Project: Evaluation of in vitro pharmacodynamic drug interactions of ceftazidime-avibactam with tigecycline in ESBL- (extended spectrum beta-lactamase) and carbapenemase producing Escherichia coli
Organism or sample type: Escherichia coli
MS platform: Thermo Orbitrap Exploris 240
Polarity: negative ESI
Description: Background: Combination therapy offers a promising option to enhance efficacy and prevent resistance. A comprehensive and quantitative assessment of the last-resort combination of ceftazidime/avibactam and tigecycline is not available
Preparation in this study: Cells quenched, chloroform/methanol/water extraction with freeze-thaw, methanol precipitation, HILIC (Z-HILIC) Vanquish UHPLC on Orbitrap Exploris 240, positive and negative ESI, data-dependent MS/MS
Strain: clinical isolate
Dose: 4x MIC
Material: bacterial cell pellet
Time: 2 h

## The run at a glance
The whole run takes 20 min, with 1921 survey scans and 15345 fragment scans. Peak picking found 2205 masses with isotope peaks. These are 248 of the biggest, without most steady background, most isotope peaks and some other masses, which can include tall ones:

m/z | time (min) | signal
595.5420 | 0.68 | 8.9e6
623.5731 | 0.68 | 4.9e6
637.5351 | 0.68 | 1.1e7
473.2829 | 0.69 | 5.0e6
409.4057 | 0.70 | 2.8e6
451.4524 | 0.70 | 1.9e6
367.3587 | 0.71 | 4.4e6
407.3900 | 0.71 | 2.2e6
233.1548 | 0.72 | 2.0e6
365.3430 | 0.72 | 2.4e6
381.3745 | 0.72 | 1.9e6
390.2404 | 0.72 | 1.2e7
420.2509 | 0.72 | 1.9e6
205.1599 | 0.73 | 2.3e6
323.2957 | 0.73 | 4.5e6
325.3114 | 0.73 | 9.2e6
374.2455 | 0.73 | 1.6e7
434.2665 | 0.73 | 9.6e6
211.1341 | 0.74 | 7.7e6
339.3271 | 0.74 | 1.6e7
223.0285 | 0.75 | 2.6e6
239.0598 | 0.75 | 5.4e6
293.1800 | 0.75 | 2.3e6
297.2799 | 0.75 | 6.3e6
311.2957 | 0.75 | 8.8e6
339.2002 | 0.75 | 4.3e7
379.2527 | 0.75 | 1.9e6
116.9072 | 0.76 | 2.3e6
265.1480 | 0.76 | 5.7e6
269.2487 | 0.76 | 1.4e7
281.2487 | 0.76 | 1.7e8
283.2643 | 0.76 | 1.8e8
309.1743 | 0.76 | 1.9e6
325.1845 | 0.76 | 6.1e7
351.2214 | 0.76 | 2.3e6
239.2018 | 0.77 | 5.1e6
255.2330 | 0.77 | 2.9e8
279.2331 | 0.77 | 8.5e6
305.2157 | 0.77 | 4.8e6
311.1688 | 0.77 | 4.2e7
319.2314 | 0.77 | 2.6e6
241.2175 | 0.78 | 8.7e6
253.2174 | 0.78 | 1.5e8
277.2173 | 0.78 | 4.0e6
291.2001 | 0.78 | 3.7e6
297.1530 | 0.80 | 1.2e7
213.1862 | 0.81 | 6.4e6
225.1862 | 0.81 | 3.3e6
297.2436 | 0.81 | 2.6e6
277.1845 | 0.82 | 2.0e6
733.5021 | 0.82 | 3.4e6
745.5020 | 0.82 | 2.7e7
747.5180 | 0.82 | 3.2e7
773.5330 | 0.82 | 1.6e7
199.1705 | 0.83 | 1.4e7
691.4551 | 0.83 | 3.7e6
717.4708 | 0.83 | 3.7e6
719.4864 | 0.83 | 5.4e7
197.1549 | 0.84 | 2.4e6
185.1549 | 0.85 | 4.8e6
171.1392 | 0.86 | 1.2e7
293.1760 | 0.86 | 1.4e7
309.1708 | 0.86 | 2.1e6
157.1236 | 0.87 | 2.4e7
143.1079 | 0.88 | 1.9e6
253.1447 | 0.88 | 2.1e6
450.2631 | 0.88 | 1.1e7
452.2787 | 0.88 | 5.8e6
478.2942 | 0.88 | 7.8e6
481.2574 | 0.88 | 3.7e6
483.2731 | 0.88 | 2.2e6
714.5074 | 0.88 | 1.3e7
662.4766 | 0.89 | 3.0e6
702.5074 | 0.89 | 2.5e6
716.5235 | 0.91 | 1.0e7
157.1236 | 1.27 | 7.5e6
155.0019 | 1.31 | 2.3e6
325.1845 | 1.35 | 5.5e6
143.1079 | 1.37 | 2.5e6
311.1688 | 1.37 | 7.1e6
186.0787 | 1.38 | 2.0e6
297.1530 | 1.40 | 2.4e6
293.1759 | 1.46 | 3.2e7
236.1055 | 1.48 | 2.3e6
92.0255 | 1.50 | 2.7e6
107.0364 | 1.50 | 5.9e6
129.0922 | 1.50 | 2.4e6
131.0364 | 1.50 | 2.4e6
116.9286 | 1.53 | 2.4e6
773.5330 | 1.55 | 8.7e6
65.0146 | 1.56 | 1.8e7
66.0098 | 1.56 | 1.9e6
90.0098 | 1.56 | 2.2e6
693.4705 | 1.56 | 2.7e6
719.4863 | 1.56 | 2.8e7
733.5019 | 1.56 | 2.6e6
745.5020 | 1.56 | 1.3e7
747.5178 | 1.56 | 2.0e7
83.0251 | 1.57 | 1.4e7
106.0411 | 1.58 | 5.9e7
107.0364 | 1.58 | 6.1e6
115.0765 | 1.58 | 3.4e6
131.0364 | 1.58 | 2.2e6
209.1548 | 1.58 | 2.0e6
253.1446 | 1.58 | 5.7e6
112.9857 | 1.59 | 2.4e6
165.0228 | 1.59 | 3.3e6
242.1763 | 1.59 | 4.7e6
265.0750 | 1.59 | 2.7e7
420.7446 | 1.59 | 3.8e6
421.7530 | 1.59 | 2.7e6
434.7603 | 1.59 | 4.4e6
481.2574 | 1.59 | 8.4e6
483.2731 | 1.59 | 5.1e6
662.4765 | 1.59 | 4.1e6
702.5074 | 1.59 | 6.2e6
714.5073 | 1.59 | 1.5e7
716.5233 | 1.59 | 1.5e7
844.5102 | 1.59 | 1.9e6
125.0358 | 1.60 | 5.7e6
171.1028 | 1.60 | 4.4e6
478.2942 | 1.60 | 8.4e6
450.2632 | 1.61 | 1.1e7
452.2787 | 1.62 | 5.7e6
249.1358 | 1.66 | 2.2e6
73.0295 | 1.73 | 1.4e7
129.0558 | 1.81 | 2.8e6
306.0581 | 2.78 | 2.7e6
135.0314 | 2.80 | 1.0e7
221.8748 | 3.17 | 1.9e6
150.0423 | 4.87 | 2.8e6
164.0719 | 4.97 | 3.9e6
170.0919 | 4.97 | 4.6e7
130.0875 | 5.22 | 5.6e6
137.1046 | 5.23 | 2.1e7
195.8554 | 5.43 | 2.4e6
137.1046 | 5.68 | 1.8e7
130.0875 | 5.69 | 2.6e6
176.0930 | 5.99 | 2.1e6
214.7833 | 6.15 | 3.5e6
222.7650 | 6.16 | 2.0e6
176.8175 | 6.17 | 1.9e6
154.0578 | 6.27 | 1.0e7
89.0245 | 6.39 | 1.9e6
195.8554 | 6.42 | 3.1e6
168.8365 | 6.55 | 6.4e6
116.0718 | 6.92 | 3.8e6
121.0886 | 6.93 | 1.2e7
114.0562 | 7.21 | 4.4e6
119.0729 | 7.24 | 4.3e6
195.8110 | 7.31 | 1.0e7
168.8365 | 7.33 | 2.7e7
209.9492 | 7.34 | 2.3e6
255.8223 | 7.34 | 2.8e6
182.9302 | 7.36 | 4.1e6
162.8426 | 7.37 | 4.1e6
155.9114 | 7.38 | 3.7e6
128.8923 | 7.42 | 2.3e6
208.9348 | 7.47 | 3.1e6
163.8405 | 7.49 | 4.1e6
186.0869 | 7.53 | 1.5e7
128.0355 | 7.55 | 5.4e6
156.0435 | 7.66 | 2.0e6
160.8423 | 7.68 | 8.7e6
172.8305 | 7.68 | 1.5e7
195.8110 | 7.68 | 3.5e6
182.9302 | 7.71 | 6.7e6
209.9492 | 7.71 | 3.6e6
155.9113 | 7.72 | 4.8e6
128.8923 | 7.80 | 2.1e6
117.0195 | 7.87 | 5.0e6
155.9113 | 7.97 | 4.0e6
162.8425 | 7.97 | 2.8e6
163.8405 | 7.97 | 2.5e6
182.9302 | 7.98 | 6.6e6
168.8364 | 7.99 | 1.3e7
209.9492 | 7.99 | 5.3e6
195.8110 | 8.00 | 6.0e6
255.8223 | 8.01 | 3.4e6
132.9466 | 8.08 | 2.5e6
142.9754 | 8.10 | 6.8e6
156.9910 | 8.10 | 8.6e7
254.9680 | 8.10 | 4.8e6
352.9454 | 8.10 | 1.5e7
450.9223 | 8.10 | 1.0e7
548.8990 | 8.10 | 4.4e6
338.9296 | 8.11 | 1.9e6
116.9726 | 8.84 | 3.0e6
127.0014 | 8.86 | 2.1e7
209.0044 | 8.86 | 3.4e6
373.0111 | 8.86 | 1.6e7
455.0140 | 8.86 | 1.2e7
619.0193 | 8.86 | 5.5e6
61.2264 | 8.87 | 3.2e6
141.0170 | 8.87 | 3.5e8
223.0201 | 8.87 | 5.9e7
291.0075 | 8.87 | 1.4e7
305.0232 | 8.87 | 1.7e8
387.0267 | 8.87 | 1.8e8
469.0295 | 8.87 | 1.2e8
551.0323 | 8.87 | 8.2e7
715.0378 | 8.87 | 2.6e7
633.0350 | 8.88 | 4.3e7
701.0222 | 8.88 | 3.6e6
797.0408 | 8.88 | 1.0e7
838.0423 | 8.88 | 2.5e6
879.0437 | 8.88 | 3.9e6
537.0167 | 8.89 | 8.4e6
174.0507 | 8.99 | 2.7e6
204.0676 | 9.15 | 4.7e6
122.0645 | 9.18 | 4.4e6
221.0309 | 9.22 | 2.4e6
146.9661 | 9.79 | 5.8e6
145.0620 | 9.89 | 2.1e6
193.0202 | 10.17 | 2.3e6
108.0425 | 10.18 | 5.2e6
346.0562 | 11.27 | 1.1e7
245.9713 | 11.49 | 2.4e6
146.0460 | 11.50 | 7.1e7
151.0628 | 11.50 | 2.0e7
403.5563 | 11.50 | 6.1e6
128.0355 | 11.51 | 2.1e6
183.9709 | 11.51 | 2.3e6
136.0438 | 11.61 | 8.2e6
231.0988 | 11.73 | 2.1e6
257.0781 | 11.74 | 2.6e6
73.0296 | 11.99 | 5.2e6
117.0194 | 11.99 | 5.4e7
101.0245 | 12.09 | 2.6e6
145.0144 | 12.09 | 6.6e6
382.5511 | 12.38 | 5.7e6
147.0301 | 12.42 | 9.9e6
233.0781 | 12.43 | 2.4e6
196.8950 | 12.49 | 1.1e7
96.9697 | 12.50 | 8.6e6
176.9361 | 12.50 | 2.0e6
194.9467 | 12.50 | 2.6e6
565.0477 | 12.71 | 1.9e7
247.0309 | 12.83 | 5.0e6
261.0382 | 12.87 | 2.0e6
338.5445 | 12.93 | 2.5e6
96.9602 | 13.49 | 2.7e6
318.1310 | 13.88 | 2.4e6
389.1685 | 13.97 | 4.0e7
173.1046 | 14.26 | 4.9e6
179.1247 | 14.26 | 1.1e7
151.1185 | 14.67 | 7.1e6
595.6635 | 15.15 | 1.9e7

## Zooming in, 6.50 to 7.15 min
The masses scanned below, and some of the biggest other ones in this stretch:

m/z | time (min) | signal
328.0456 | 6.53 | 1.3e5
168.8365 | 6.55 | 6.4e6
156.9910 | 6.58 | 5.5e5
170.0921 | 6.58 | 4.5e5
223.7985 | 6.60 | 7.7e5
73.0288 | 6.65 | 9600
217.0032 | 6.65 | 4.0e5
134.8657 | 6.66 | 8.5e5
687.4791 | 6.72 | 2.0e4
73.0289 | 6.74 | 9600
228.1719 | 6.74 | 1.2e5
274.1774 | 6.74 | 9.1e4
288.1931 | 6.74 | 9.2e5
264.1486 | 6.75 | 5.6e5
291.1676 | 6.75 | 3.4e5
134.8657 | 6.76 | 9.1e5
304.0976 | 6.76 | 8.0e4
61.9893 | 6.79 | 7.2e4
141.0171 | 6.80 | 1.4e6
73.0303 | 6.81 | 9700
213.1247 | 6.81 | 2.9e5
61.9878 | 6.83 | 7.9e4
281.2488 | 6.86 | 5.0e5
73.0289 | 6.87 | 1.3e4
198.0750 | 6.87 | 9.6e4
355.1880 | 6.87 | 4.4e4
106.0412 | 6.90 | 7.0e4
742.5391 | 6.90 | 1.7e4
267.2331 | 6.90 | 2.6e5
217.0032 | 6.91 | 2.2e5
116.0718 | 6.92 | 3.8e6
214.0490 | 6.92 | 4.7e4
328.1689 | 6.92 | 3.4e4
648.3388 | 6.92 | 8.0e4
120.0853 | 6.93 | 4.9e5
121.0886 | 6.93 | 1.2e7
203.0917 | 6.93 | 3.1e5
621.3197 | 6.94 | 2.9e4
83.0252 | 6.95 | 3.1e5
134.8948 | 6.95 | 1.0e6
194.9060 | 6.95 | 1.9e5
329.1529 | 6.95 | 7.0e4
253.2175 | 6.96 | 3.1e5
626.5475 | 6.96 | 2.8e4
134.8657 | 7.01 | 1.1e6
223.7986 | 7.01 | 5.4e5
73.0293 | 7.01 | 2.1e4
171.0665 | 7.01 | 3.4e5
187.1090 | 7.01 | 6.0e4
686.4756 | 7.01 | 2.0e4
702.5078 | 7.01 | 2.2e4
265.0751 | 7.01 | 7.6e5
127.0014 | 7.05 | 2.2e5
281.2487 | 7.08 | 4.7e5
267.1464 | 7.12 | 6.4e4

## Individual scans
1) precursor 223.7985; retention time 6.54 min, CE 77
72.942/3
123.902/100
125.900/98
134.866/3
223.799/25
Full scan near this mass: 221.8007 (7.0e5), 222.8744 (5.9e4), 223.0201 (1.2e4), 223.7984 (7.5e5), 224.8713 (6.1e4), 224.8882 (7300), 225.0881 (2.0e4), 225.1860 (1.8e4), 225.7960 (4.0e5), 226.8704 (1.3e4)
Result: Reads as inorganic or metal-containing ion. A better scan would help confirm this.

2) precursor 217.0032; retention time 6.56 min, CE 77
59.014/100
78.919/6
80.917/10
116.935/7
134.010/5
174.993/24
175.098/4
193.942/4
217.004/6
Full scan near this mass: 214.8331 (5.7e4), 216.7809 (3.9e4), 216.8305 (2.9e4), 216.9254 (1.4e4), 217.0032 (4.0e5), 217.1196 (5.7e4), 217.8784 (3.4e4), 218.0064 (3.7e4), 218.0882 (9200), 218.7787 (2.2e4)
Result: Losses from the precursor: C2H2O to 174.993. Tentative formulas, best first: C4H11O6P2- 0.30.

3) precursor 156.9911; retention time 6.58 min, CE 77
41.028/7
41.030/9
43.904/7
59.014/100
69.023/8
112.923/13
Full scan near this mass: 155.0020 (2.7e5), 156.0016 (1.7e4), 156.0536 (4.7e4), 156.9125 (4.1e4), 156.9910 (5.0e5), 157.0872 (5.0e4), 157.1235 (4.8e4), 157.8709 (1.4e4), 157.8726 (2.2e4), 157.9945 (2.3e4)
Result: Losses from the precursor: H3PO4 to 59.014.

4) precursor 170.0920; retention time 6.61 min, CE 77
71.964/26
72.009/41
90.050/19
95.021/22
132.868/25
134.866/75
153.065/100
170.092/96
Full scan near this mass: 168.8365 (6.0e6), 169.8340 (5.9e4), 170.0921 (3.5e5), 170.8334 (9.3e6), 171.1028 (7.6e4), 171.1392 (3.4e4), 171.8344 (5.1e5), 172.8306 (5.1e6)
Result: Losses from the precursor: NH3 to 153.065.

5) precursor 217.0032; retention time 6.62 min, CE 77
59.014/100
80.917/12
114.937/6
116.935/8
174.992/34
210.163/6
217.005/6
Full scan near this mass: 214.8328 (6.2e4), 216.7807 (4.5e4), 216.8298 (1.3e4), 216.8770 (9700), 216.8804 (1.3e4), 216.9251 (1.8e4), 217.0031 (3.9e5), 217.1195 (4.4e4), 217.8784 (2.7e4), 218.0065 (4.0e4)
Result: Ion formula probably C4H9O8S-. This ion alone may not settle the call.
Peak formulas, by exact mass: 174.992 C2H7O7S- (loss of C2H2O); 59.014 C2H3O2-

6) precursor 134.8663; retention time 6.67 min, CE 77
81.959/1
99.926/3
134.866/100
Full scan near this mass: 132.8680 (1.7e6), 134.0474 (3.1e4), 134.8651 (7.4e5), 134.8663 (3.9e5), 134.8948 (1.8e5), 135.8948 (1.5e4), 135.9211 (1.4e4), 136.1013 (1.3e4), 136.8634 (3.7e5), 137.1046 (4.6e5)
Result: Reads as inorganic or metal-containing ion. A better scan would help confirm this.

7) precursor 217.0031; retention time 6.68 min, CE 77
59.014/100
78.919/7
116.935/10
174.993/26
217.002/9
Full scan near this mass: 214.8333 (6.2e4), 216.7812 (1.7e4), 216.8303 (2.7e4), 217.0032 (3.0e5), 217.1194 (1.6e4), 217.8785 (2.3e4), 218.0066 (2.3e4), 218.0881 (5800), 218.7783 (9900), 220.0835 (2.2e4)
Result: Ion formula probably C4H9O8S-. This ion alone may not settle the call.
Peak formulas, by exact mass: 217.002 precursor; 59.014 C2H3O2-

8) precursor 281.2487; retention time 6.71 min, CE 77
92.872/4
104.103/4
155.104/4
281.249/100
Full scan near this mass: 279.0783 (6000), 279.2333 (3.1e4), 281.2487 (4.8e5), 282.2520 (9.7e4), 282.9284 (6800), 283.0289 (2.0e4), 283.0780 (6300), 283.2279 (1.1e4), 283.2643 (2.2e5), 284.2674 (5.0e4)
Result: C18H33O2-; most likely C18H34O2 as [M-H]-. No structure assigned.

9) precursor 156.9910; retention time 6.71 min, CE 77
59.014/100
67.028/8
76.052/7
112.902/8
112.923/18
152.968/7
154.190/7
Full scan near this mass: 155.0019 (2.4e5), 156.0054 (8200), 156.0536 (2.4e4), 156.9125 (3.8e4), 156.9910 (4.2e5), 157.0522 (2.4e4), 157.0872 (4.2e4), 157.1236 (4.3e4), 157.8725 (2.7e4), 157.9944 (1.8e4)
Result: Losses from the precursor: H3PO4 to 59.014.

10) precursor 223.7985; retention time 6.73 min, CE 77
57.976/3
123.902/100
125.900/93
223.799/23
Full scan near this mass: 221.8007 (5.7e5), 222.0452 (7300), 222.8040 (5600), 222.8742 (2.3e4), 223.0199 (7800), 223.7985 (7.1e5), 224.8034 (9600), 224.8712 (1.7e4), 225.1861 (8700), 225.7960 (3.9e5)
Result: Reads as inorganic or metal-containing ion. A better scan would help confirm this.

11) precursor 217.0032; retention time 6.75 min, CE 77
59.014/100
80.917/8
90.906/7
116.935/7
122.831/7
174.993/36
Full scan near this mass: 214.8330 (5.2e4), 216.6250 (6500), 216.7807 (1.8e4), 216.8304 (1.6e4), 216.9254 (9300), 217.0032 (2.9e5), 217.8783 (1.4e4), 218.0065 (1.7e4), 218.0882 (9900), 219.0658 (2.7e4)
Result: C4H9O8S-; most likely C3H8O6S as [M+HCOO]-. No structure assigned. This ion alone may not settle the call.
Peak formulas, by exact mass: 59.014 C2H3O2-

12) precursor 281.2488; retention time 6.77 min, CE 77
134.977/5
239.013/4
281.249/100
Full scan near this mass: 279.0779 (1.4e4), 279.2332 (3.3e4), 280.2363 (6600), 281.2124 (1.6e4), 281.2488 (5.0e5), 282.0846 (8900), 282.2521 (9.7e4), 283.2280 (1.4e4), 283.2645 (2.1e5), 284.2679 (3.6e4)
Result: Ion formula C18H33O2-; adduct and structure open. A better scan would help confirm this.

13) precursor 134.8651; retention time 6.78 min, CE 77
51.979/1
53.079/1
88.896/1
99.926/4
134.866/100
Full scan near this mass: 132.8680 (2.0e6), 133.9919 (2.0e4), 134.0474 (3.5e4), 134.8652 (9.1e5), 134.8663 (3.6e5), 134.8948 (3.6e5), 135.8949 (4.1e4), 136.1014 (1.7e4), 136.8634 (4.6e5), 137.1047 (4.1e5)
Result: Reads as inorganic or metal-containing ion.

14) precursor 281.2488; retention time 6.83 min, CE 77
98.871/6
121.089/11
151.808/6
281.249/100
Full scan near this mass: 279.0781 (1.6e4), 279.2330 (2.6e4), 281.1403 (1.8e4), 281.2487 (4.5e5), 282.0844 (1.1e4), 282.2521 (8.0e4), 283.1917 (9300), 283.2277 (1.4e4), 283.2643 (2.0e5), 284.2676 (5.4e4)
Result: Ion formula C18H33O2-; adduct and structure open.

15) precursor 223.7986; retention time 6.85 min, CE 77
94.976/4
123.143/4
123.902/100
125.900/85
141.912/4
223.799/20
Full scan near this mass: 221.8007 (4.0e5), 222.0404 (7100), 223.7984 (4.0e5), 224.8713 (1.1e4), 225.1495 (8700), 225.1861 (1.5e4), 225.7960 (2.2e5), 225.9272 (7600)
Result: Reads as inorganic or metal-containing ion.

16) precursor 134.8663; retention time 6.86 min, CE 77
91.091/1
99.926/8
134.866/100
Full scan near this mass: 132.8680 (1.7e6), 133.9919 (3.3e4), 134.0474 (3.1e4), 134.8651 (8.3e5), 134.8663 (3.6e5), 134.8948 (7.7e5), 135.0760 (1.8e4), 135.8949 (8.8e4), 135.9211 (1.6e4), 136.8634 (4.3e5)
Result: Reads as inorganic or metal-containing ion. A better scan would help confirm this. The spectrum may be mixed.

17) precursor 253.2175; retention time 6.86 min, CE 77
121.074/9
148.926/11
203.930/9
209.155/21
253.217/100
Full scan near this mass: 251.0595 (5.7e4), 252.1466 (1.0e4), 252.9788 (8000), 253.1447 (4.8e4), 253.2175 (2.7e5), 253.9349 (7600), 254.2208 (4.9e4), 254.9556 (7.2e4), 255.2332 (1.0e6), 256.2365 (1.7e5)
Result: C16H29O2-; most likely C16H30O2 as [M-H]-. No structure assigned.

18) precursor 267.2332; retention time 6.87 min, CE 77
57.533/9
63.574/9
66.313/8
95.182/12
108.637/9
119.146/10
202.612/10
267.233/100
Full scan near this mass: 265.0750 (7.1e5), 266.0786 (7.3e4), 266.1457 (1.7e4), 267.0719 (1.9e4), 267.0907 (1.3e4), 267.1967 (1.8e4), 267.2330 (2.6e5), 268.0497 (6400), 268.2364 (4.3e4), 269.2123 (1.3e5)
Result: Ion formula C17H31O2-; adduct and structure open. A better scan would help confirm this.

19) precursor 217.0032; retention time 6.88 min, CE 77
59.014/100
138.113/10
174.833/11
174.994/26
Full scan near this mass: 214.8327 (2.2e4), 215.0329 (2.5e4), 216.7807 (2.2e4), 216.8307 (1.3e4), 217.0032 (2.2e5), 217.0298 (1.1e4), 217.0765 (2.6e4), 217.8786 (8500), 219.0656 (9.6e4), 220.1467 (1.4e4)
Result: Ion formula probably C4H9O8S-. This ion alone may not settle the call.
Peak formulas, by exact mass: 59.014 C2H3O2-

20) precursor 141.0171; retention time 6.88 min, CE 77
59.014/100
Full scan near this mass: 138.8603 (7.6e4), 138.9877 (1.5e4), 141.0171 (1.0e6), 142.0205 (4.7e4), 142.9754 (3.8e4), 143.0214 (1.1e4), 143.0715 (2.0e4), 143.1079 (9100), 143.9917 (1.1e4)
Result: Ion formula probably C4H6NaO4-. This ion alone may not settle the call.
Peak formulas, by exact mass: 59.014 C2H3O2- (loss of C2H3NaO2)

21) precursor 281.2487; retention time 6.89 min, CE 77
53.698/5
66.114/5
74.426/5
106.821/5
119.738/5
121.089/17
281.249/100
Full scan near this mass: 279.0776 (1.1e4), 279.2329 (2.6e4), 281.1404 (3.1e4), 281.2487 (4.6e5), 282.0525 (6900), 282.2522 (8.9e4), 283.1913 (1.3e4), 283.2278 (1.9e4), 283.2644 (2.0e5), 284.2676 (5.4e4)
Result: Ion formula C18H33O2-; adduct and structure open. A better scan would help confirm this.

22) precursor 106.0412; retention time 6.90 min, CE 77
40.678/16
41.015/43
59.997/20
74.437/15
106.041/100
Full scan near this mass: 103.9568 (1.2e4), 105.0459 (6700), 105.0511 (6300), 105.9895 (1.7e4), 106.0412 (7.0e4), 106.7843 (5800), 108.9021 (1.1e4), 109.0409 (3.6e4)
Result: C5H4N3-; most likely C5H5N3 as [M-H]-. No structure assigned.

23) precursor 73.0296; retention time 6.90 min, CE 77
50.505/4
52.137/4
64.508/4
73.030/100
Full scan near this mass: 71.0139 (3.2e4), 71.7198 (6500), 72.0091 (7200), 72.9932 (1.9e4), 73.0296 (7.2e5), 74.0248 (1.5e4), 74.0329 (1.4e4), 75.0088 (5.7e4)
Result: Ion formula C3H5O2-; adduct and structure open. A better scan would help confirm this.

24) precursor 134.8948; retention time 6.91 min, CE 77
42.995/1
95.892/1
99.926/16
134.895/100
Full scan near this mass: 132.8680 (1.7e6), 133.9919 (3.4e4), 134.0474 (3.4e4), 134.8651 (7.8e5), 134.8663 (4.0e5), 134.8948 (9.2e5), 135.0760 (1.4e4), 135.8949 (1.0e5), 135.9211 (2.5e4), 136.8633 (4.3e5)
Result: Reads as inorganic or metal-containing ion. A better scan would help confirm this. The spectrum may be mixed.

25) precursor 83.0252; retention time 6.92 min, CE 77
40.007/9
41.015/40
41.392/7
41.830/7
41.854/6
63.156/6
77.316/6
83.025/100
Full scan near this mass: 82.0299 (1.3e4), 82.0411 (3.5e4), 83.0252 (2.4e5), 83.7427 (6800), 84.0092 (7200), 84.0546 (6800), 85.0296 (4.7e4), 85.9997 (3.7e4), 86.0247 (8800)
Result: C3H3N2O-; most likely C3H4N2O as [M-H]-. No structure assigned.
Ranked candidates for C3H4N2O [M-H]-: N-cyanoacetamide, CC(=O)NC#N: 45%; not listed: 55%

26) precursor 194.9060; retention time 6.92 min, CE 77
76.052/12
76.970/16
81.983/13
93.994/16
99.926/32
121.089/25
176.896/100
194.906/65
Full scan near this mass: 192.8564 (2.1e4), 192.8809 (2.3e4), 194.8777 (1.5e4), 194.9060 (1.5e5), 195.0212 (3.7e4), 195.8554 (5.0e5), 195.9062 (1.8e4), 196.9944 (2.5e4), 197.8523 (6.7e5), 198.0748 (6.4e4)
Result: Reads as inorganic or metal-containing ion.

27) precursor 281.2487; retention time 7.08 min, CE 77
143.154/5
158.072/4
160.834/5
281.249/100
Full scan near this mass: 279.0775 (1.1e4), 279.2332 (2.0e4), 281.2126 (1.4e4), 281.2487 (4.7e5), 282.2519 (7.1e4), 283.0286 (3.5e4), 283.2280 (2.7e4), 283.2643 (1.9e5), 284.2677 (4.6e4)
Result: Ion formula C18H33O2-; adduct and structure open.

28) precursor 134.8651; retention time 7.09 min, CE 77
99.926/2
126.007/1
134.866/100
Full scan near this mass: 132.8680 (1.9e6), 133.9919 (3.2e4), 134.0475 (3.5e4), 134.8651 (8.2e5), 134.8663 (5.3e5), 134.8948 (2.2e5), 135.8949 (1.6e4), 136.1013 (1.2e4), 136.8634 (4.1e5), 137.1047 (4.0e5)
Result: Reads as inorganic or metal-containing ion. A better scan would help confirm this.

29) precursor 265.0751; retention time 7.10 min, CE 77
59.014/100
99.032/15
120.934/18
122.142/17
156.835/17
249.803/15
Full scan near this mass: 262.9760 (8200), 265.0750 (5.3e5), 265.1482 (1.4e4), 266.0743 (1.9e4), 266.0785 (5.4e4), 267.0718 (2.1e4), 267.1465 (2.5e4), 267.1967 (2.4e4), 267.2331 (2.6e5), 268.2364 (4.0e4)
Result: C10H17O6S-; most likely C10H18O6S as [M-H]-. No structure assigned. A better scan would help confirm this.
Peak formulas, by exact mass: 59.014 C2H3O2-

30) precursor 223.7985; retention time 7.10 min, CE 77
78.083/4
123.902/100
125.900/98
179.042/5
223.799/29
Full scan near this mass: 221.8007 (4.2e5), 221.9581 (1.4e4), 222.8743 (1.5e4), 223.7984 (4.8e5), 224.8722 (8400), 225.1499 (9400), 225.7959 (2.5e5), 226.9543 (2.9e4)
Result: Reads as inorganic or metal-containing ion.

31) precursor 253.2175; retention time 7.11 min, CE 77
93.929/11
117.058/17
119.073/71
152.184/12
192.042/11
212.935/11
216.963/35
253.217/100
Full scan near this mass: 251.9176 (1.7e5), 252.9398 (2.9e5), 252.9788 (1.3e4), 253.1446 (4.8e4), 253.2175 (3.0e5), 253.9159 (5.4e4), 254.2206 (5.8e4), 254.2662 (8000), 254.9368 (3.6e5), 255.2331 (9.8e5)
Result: Ion formula probably C16H29O2-. Some main peaks are unassigned, so the spectrum may be mixed. The spectrum may be mixed.

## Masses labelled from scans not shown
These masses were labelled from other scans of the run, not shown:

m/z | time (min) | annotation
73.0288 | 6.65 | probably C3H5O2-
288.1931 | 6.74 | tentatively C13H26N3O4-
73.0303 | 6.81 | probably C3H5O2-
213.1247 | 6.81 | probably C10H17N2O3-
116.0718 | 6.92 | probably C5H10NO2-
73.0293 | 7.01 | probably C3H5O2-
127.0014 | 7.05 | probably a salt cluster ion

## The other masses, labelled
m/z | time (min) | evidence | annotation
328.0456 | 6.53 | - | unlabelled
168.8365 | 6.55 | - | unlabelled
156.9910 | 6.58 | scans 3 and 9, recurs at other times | unlabelled (perhaps background, or a peak's tail)
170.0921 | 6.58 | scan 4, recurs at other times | unlabelled (perhaps background, or a peak's tail)
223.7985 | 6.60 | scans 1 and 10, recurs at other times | probably an inorganic or metal-containing ion (perhaps background, or a peak's tail)
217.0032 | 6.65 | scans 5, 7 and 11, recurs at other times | probably C3H8O6S [M+HCOO]- (perhaps background, or a peak's tail)
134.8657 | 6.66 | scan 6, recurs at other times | probably an inorganic or metal-containing ion (perhaps background, or a peak's tail)
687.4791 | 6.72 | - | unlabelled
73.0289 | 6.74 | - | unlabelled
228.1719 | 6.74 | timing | probably [M-H]- of the molecule that gives 288.1931 (tentatively C11H23N3O2)
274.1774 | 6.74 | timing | probably [M+HCOO]- of the molecule that gives 288.1931 (tentatively C11H23N3O2)
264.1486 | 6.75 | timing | probably [M+Cl]- of the molecule that gives 288.1931 (tentatively C11H23N3O2)
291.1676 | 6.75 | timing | probably [M+NO3]- of the molecule that gives 288.1931 (tentatively C11H23N3O2)
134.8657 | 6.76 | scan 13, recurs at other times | probably an inorganic or metal-containing ion (perhaps background, or a peak's tail)
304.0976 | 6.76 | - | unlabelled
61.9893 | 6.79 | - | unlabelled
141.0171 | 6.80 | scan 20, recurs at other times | tentatively C4H6NaO4- (perhaps background, or a peak's tail)
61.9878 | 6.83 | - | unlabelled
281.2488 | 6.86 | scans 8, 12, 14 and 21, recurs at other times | probably C18H34O2 [M-H]- (perhaps background, or a peak's tail)
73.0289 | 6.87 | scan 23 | probably C3H5O2-
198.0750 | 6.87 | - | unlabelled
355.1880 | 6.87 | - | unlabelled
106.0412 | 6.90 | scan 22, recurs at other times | probably C5H5N3 [M-H]- (perhaps background, or a peak's tail)
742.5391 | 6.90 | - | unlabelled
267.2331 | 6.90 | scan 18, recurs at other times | probably C17H31O2- (perhaps background, or a peak's tail)
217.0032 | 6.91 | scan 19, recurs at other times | tentatively C4H9O8S- (perhaps background, or a peak's tail)
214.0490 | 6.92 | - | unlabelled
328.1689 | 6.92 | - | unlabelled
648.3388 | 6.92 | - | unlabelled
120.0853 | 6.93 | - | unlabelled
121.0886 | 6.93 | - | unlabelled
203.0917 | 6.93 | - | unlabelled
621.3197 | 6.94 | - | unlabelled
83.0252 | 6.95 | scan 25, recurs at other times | probably C3H4N2O [M-H]- (perhaps background, or a peak's tail)
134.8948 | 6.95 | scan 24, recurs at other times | probably an inorganic or metal-containing ion (perhaps background, or a peak's tail)
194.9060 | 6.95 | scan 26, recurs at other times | probably an inorganic or metal-containing ion (perhaps background, or a peak's tail)
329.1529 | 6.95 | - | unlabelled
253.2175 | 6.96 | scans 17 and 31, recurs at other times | probably C16H30O2 [M-H]- (perhaps background, or a peak's tail)
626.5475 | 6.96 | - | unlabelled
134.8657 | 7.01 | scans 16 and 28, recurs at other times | probably an inorganic or metal-containing ion (perhaps background, or a peak's tail)
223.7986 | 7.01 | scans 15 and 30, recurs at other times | probably an inorganic or metal-containing ion (perhaps background, or a peak's tail)
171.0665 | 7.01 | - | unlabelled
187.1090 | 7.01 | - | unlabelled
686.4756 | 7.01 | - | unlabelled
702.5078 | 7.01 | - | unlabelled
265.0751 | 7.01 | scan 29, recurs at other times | probably C10H18O6S [M-H]- (perhaps background, or a peak's tail)
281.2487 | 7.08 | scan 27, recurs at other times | probably C18H33O2- (perhaps background, or a peak's tail)
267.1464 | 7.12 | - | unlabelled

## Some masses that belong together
- At 6.74 min, 5 masses probably come from one molecule, C11H23N3O2: 288.1931 [M+CH3COO]-, 228.1719 [M-H]-, 274.1774 [M+HCOO]-, 264.1486 [M+Cl]- and 291.1676 [M+NO3]-.